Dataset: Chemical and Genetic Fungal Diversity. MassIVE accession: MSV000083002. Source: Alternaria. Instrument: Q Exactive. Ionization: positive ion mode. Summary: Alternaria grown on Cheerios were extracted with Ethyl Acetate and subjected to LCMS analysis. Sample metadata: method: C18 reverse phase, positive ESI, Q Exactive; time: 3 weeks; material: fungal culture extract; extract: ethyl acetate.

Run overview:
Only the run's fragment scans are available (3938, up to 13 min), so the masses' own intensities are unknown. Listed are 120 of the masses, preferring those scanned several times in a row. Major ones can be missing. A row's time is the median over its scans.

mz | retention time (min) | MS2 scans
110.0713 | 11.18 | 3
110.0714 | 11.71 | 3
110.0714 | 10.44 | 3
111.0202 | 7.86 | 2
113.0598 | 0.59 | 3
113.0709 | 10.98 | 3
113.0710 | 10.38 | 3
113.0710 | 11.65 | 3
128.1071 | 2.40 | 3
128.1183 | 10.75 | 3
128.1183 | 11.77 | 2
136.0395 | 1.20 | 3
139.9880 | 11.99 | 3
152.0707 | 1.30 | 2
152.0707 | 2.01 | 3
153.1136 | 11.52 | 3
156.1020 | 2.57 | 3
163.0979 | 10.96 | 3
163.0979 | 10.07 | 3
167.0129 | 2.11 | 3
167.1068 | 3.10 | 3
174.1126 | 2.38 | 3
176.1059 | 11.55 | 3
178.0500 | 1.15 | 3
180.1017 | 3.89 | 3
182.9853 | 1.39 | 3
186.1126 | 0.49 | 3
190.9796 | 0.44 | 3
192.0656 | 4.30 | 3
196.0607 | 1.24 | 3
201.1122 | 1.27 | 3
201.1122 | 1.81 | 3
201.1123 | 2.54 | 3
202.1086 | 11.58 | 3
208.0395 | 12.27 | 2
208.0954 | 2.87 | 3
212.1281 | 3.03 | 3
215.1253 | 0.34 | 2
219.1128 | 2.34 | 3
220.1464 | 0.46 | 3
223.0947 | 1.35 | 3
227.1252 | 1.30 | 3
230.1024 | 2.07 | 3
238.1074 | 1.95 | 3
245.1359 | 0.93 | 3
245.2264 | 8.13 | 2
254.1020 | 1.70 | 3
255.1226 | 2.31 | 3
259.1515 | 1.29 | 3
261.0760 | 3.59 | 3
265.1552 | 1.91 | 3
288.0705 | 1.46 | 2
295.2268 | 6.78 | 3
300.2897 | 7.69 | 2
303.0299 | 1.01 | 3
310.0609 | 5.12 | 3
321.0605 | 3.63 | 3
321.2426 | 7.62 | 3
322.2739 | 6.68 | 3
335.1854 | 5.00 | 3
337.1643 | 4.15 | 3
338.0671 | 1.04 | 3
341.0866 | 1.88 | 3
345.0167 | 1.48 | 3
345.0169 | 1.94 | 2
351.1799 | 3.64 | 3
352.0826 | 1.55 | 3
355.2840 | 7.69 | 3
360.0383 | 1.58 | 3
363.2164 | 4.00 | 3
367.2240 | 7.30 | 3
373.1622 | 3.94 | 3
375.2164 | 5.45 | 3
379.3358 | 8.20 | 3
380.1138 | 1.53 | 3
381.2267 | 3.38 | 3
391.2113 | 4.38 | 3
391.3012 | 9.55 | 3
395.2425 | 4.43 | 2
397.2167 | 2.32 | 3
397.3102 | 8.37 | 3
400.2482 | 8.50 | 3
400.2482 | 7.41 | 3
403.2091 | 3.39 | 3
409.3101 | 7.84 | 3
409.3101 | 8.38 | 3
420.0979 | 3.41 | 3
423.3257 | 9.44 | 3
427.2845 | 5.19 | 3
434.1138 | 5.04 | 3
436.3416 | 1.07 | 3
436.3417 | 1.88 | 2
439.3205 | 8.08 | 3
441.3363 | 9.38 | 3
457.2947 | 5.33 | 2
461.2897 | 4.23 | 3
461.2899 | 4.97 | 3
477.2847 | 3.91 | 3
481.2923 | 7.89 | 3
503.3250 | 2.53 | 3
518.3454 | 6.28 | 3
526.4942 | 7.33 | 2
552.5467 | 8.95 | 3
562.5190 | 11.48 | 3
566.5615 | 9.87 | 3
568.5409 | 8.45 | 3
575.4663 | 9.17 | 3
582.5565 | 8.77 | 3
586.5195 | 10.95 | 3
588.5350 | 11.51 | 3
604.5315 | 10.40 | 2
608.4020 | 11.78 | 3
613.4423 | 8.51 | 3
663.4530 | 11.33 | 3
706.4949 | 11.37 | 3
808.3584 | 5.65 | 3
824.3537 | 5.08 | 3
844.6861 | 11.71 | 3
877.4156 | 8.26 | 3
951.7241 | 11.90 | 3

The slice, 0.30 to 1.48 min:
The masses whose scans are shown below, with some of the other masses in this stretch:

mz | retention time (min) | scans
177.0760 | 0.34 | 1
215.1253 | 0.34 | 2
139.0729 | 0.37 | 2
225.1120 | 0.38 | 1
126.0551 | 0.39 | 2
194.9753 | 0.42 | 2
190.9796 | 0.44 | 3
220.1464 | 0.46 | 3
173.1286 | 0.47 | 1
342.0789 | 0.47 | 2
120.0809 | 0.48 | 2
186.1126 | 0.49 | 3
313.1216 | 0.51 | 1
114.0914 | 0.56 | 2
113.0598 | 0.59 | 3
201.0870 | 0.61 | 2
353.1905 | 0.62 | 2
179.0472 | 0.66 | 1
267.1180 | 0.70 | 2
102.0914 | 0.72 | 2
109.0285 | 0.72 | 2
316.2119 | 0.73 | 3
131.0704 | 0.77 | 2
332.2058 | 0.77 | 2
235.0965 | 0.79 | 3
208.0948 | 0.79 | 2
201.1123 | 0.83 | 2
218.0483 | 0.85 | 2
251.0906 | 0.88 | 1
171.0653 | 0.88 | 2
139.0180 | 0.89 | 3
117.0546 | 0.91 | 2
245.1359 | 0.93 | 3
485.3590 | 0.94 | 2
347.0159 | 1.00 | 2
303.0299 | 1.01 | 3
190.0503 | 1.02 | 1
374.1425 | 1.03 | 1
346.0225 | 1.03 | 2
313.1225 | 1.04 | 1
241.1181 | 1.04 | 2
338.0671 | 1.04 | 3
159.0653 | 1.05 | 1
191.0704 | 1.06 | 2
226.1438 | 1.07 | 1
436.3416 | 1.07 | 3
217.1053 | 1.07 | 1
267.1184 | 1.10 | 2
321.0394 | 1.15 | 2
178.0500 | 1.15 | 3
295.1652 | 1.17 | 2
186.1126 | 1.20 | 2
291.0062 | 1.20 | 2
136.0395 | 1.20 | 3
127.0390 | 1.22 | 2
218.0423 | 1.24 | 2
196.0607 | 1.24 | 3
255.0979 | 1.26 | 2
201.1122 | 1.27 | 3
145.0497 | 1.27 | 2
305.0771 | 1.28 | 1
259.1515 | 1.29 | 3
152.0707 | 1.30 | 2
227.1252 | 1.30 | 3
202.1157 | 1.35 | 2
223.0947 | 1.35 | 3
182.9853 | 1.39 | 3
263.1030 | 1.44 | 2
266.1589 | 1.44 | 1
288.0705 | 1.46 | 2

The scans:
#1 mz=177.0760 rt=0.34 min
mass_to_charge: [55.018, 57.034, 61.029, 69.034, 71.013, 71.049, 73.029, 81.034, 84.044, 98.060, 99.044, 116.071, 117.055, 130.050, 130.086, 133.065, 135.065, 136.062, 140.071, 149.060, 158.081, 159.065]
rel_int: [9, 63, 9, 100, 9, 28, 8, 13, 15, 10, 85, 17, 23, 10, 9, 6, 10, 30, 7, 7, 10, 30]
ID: Ion formula C7H13O5+; adduct and structure open.
Annotated peaks:
55.018 = C3H3O+
57.034 = C3H5O+
61.029 = C2H5O2+
69.034 = C4H5O+
71.013 = C3H3O2+
71.049 = C4H7O+
73.029 = C3H5O2+
81.034 = C5H5O+
99.044 = C5H7O2+
117.055 = C5H9O3+
135.065 = C5H11O4+
159.065 = C7H11O4+

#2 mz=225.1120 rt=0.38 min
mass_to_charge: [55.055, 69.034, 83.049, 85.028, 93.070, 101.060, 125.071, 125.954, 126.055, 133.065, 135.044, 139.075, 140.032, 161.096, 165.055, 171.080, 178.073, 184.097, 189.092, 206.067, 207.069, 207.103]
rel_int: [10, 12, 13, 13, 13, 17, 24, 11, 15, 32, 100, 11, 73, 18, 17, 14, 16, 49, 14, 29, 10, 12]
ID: Ion C12H17O4+, likely [M+H]+ of C12H16O4; structure open.
Annotated peaks:
55.055 = C4H7+
69.034 = C4H5O+
83.049 = C5H7O+
85.028 = C4H5O2+
93.070 = C7H9+
101.060 = C5H9O2+
133.065 = C9H9O+
135.044 = C8H7O2+
139.075 = C8H11O2+
161.096 = C11H13O+
165.055 = C9H9O3+
171.080 = C12H11O+
189.092 = C12H13O2+

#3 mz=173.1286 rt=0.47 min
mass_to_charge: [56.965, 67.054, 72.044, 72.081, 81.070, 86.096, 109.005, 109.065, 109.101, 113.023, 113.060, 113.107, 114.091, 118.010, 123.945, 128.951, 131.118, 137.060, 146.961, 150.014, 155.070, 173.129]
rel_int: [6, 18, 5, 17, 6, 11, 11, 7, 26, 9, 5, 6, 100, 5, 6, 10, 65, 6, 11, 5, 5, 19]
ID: Ion C8H17N2O2+, likely [M+H]+ of C8H16N2O2; structure open. Class: Carboxylic acids and derivatives.
Annotated peaks:
67.054 = C5H7+
72.044 = C3H6NO+
72.081 = C4H10N+
81.070 = C6H9+
86.096 = C5H12N+
109.065 = C7H9O+
113.060 = C6H9O2+
113.107 = C6H13N2+
114.091 = C6H12NO+
131.118 = C6H15N2O+
173.129 = C8H17N2O2+ (precursor)

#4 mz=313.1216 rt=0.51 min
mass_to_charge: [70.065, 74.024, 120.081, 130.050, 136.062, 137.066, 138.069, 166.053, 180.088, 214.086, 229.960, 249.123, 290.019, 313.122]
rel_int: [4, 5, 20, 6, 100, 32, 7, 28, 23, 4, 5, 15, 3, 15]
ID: Small ions: 136.062 C5H6N5+, 130.050 C5H8NO3+, 120.081 C8H10N+.

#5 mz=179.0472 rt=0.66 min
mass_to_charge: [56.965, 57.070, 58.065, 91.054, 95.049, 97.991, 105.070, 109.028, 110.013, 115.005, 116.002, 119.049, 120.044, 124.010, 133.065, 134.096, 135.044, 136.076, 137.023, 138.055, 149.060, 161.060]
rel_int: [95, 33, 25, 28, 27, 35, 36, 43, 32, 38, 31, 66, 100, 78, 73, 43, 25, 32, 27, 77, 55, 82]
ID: Small ions: 109.028 C6H5O2+, 91.054 C7H7+, 58.065 C3H8N+, 57.070 C4H9+.

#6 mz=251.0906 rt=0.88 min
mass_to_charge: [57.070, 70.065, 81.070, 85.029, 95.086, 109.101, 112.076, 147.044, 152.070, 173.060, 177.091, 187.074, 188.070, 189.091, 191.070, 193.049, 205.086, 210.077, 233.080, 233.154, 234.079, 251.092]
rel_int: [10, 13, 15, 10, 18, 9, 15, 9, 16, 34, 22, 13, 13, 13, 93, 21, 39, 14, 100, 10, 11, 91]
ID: Mass differences fit H2O to 233.080, CH2O2 to 205.086, C2H4O2 to 191.070, C2H2O3 to 177.091. Small ions: 112.076 C6H10NO+, 109.101 C8H13+, 95.086 C7H11+, 85.029 C4H5O2+, 81.070 C6H9+, 70.065 C4H8N+, 57.070 C4H9+.

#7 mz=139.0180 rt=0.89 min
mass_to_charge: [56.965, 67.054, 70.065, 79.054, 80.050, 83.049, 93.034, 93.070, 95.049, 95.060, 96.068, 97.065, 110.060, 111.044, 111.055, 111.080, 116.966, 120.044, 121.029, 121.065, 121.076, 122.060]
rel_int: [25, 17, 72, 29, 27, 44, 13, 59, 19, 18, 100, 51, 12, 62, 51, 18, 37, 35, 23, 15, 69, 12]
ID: No annotation.

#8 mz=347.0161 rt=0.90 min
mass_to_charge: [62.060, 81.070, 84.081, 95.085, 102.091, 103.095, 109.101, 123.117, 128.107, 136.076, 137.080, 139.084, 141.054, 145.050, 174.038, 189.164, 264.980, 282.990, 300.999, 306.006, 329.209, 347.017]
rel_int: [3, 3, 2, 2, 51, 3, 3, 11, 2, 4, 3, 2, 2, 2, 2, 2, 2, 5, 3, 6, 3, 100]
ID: Small ions: 136.076 C8H10NO+, 123.117 C9H15+, 109.101 C8H13+, 102.091 C5H12NO+, 81.070 C6H9+, 62.060 C2H8NO+.

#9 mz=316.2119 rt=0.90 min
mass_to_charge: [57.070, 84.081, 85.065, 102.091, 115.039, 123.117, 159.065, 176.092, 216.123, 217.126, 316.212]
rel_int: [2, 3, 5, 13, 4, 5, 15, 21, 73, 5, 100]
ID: [M+H]+ of C16H29NO5; best candidate, uncertain: COC(=O)CCC(=O)OCCN1C(C)(C)CC(O)CC1(C)C.
Annotated peaks:
85.065 = C5H9O+
102.091 = C5H12NO+
115.039 = C5H7O3+
123.117 = C9H15+
159.065 = C7H11O4+
176.092 = C7H14NO4+
216.123 = C10H18NO4+
316.212 = C16H30NO5+ (precursor)
Structure candidates for C16H29NO5 [M+H]+, most likely first:
COC(=O)CCC(=O)OCCN1C(C)(C)CC(O)CC1(C)C (0.66)
C=C(CC(=O)OC)OOCCN1C(C)(C)CC(O)CC1(C)C (0.06)
COC(=O)CCC(=O)OCCN1C(C)(C)CCC(O)C1(C)C (0.03)
other (0.25)

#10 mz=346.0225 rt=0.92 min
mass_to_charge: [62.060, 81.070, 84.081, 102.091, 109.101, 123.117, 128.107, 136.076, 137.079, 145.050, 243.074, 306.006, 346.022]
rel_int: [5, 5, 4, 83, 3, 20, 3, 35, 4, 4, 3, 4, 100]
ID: Small ions: 136.076 C8H10NO+, 123.117 C9H15+, 102.091 C5H12NO+, 81.070 C6H9+, 62.060 C2H8NO+.

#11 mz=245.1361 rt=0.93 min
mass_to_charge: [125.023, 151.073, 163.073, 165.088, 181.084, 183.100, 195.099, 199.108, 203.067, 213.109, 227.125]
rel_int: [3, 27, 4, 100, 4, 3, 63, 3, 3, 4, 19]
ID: Ion formula probably C8H17N6O3+.
Annotated peaks:
163.073 = C6H7N6+
165.088 = C6H9N6+
181.084 = C6H9N6O+
195.099 = C7H11N6O+
227.125 = C8H15N6O2+

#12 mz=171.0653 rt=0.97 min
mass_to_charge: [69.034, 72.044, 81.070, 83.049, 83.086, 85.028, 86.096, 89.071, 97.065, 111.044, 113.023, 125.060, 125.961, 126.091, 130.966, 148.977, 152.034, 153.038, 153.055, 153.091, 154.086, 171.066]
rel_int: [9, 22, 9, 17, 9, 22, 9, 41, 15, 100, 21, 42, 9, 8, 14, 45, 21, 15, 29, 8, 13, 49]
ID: Ion C8H11O4+, likely [M+H]+ of C8H10O4; structure open.
Annotated peaks:
69.034 = C4H5O+
81.070 = C6H9+
83.049 = C5H7O+
83.086 = C6H11+
85.028 = C4H5O2+
97.065 = C6H9O+
111.044 = C6H7O2+
113.023 = C5H5O3+
125.060 = C7H9O2+
153.055 = C8H9O3+
171.066 = C8H11O4+ (precursor)

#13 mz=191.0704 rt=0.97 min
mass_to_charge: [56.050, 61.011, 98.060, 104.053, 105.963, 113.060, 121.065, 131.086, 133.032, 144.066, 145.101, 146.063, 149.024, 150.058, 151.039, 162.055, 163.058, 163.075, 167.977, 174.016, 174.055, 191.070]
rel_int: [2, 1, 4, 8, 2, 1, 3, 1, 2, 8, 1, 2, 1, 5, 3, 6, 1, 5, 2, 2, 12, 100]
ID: Ion formula probably C11H11O3+. A better scan would help confirm this.

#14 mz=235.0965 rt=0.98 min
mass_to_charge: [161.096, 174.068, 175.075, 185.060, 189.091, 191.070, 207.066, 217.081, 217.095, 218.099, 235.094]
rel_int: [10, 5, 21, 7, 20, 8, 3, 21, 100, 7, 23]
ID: Ion C13H15O4+, likely [M+H]+ of C13H14O4; structure open. Much of the strong signal is not assigned to this ion.

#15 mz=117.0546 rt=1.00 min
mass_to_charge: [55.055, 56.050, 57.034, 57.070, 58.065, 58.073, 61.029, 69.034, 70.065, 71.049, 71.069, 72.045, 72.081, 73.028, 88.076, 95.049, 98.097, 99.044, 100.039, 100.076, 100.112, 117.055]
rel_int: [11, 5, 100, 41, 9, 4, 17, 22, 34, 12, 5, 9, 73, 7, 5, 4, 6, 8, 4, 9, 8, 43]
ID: Mass differences fit CH2O2 to 71.049, C2H4O2 to 57.034. Small ions: 99.044 C5H7O2+, 73.028 C3H5O2+, 72.045 C3H6NO+, 71.049 C4H7O+, 69.034 C4H5O+, 61.029 C2H5O2+, 57.070 C4H9+, 57.034 C3H5O+, 55.055 C4H7+.

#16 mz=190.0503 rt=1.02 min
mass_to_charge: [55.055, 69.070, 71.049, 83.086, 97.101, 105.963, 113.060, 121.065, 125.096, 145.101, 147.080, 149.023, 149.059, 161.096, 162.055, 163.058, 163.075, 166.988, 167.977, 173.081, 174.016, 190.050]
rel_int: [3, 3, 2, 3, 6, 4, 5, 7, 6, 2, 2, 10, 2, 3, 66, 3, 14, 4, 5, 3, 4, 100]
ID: Ion formula probably C10H8NO3+.
Annotated peaks:
149.023 = C8H5O3+
162.055 = C9H8NO2+
190.050 = C10H8NO3+ (precursor)
Structure candidates for C10H7NO3 [M+H]+, most likely first:
Kynurenic acid, O=C(O)c1cc(=O)c2ccccc2[nH]1 (0.26)
other (0.74)

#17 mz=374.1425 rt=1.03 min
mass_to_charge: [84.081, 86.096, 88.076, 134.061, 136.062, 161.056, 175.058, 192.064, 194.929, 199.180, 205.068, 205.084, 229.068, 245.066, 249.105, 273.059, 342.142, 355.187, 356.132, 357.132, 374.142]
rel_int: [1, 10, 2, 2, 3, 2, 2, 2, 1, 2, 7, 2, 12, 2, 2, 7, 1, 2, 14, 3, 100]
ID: Ion formula probably C14H25NNaO9+.
Annotated peaks:
84.081 = C5H10N+
86.096 = C5H12N+
88.076 = C4H10NO+
134.061 = C8H8NO+
175.058 = C5H12NaO5+
192.064 = C8H11NNaO3+
205.068 = C6H14NaO6+
205.084 = C10H14NaO3+
229.068 = C8H14NaO6+
245.066 = C10H13O7+
273.059 = C9H14NaO8+
356.132 = C14H23NNaO8+
374.142 = C14H25NNaO9+ (precursor)

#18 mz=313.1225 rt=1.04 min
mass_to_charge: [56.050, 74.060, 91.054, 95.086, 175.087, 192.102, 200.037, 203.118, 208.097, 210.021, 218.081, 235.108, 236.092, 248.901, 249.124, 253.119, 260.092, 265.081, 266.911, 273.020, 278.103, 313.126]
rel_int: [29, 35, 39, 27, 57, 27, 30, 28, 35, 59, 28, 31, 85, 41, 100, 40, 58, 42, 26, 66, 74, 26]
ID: Small ions: 95.086 C7H11+, 91.054 C7H7+, 74.060 C3H8NO+, 56.050 C3H6N+.

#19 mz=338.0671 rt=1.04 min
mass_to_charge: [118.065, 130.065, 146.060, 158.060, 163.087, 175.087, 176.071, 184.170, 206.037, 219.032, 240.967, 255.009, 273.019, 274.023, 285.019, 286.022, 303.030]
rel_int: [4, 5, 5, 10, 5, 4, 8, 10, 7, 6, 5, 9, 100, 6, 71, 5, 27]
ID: Ion C12H18Cl2N3O4+, likely [M+NH4]+ of C12H14Cl2N2O4; structure open. Class: Benzene and substituted derivatives.
Annotated peaks:
130.065 = C9H8N+
146.060 = C9H8NO+
158.060 = C10H8NO+
163.087 = C9H11N2O+
175.087 = C10H11N2O+
176.071 = C10H10NO2+
206.037 = C11H9ClNO+
219.032 = C11H8ClN2O+
255.009 = C11H9Cl2N2O+
273.019 = C11H11Cl2N2O2+
285.019 = C12H11Cl2N2O2+
303.030 = C12H13Cl2N2O3+
Structure candidates for C12H14Cl2N2O4 [M+NH4]+, most likely first:
NC(=O)c1ccc(C(O)C(CO)NC(=O)C(Cl)Cl)cc1 (0.18)
O=CNc1ccc(C(O)C(CO)NC(=O)C(Cl)Cl)cc1 (in silico) (0.12)
other (0.70)

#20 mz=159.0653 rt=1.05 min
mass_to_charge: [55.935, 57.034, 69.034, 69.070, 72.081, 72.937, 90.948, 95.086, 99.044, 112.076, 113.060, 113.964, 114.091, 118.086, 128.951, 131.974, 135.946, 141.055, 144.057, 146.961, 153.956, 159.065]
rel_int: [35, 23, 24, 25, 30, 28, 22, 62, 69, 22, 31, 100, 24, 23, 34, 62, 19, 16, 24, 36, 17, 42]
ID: Ion C7H11O4+, likely [M+H]+ of C7H10O4; structure open.

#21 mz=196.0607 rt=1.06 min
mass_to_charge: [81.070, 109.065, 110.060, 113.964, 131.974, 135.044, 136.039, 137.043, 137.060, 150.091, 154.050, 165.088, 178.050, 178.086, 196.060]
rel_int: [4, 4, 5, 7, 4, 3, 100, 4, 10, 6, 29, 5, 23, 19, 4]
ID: Ion C9H10NO4+, likely [M+H]+ of C9H9NO4; structure open. Class: Benzene and substituted derivatives.
Annotated peaks:
81.070 = C6H9+
109.065 = C7H9O+
110.060 = C6H8NO+
136.039 = C7H6NO2+
137.060 = C8H9O2+
154.050 = C7H8NO3+
178.050 = C9H8NO3+
196.060 = C9H10NO4+ (precursor)
Structure candidates for C9H9NO4 [M+H]+, most likely first:
4-acetamidosalicylic acid, CC(=O)Nc1ccc(C(=O)O)c(O)c1 (0.09)
N-Acetyl Mesalazine, CC(=O)Nc1ccc(O)c(C(=O)O)c1 (0.07)
3-Acetamido-4-hydroxybenzoic acid, CC(=O)Nc1cc(C(=O)O)ccc1O (0.03)
other (0.81)

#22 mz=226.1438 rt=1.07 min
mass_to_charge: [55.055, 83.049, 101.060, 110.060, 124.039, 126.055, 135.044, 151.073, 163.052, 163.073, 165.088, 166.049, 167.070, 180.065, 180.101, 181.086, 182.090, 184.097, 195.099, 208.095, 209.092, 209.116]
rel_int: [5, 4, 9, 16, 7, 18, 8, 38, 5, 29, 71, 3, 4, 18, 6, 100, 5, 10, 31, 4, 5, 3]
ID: Ion formula probably C12H20NO3+.

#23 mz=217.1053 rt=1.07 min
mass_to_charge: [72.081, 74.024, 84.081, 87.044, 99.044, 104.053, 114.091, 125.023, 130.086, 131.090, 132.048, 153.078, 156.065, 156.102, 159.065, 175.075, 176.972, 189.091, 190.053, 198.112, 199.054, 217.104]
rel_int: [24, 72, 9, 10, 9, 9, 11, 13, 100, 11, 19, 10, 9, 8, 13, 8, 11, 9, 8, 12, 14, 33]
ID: Small ions: 159.065 C7H11O4+, 156.102 C8H14NO2+, 114.091 C6H12NO+, 99.044 C5H7O2+, 87.044 C4H7O2+, 84.081 C5H10N+, 72.081 C4H10N+.

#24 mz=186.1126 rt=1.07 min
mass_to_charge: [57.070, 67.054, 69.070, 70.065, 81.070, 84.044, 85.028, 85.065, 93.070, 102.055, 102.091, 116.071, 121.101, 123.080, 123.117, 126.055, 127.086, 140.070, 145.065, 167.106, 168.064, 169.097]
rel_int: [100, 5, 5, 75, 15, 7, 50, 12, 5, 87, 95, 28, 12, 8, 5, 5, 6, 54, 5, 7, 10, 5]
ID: Ion C9H16NO3+, likely [M+H]+ of C9H15NO3; structure open.
Annotated peaks:
57.070 = C4H9+
67.054 = C5H7+
69.070 = C5H9+
70.065 = C4H8N+
81.070 = C6H9+
84.044 = C4H6NO+
85.028 = C4H5O2+
85.065 = C5H9O+
93.070 = C7H9+
102.055 = C4H8NO2+
102.091 = C5H12NO+
116.071 = C5H10NO2+
123.080 = C8H11O+
126.055 = C6H8NO2+
140.070 = C7H10NO2+

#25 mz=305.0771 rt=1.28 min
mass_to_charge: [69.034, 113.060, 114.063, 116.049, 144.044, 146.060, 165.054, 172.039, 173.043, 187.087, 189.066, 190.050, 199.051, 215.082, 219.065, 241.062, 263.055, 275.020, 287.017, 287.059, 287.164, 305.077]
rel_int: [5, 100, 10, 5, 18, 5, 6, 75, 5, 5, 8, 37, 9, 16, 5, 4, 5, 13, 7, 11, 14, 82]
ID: Ion C14H13N2O6+, likely [M+H]+ of C14H12N2O6; structure open.
Annotated peaks:
69.034 = C4H5O+
113.060 = C6H9O2+
116.049 = C8H6N+
144.044 = C9H6NO+
146.060 = C9H8NO+
165.054 = C9H9O3+
172.039 = C10H6NO2+
187.087 = C11H11N2O+
189.066 = C10H9N2O2+
190.050 = C10H8NO3+
199.051 = C11H7N2O2+
215.082 = C12H11N2O2+
219.065 = C12H11O4+
241.062 = C13H9N2O3+
263.055 = C13H11O6+
305.077 = C14H13N2O6+ (precursor)

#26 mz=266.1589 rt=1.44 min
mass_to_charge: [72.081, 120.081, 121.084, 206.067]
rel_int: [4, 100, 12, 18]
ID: Ion formula probably C14H21N2O3+. What was isolated is the M+1 isotope of that ion.

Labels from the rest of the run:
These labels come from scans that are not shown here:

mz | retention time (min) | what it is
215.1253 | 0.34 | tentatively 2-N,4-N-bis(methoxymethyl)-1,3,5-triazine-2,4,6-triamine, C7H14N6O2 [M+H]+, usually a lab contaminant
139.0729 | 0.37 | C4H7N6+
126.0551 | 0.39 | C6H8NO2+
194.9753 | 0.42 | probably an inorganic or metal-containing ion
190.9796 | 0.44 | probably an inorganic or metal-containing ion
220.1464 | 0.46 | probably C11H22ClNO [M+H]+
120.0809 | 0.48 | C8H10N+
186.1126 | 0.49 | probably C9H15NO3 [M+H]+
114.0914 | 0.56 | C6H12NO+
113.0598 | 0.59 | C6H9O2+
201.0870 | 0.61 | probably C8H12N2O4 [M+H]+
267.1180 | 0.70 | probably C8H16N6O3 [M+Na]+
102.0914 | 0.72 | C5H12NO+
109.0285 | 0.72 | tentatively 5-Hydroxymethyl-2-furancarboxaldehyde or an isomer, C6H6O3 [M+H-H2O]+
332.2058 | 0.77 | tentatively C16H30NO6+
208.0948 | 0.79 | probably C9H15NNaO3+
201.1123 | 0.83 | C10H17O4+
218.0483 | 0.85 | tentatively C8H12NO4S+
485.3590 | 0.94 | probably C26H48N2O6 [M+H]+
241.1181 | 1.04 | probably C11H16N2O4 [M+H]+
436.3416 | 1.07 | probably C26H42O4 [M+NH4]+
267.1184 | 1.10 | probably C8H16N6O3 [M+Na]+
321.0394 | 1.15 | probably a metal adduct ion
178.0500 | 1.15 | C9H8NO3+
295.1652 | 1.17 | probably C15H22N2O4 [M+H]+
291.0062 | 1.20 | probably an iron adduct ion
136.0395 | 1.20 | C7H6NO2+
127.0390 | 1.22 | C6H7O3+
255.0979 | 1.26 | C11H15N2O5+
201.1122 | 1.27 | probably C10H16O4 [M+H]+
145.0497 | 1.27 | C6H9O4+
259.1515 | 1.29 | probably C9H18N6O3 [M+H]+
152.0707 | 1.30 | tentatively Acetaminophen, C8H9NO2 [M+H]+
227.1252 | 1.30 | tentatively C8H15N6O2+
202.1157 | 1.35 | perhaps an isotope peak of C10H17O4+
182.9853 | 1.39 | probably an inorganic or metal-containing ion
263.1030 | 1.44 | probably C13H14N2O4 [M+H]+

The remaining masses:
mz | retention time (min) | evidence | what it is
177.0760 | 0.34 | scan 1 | C7H13O5+
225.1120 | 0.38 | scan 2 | probably C12H16O4 [M+H]+
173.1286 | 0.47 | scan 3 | probably C8H16N2O2 [M+H]+
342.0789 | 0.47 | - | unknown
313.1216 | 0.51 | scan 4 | unknown
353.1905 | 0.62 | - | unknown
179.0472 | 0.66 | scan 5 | unknown
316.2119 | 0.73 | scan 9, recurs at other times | tentatively COC(=O)CCC(=O)OCCN1C(C)(C)CC(O)CC1(C)C, C16H29NO5 [M+H]+, usually a lab contaminant (perhaps background, or a peak's tail)
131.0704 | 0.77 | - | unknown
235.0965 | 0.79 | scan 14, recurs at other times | probably C13H14O4 [M+H]+ (the spectrum may be mixed) (perhaps background, or a peak's tail)
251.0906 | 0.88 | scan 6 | unknown
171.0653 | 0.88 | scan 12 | probably C8H10O4 [M+H]+
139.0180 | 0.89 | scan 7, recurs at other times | unknown (perhaps background, or a peak's tail)
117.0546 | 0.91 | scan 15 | unknown
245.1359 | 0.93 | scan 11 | tentatively C8H17N6O3+
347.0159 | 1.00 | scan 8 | unknown
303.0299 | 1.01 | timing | probably [M+H-H2O]+ of the molecule that gives 338.0671 (C12H14Cl2N2O4)
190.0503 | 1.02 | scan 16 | tentatively C10H8NO3+
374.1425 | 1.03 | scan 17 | tentatively C14H25NNaO9+
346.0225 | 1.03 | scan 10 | unknown
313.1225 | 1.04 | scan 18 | unknown
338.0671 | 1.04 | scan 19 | probably C12H14Cl2N2O4 [M+NH4]+
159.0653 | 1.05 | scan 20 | probably C7H10O4 [M+H]+
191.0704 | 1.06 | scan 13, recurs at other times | tentatively C11H11O3+ (perhaps background, or a peak's tail)
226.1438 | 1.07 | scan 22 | tentatively C12H20NO3+
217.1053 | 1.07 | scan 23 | unknown
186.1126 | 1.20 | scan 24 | probably C9H15NO3 [M+H]+
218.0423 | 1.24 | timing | probably [M+Na]+ of the molecule that gives 196.0607 (C9H9NO4)
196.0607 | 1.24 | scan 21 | probably C9H9NO4 [M+H]+
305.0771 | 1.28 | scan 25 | probably C14H12N2O6 [M+H]+
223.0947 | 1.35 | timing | probably [M+Na]+ of the molecule that gives 201.1122 (C10H16O4)
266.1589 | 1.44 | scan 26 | perhaps an isotope peak of C14H21N2O3+
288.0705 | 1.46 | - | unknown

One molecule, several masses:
- At 1.04 min, 2 masses probably come from one molecule, C12H14Cl2N2O4: 338.0671 [M+NH4]+ and 303.0299 [M+H-H2O]+.
- At 1.24 min, 2 masses probably come from one molecule, C9H9NO4: 196.0607 [M+H]+ and 218.0423 [M+Na]+.
- At 1.27 min, 2 masses probably come from one molecule, C10H16O4: 201.1122 [M+H]+ and 223.0947 [M+Na]+.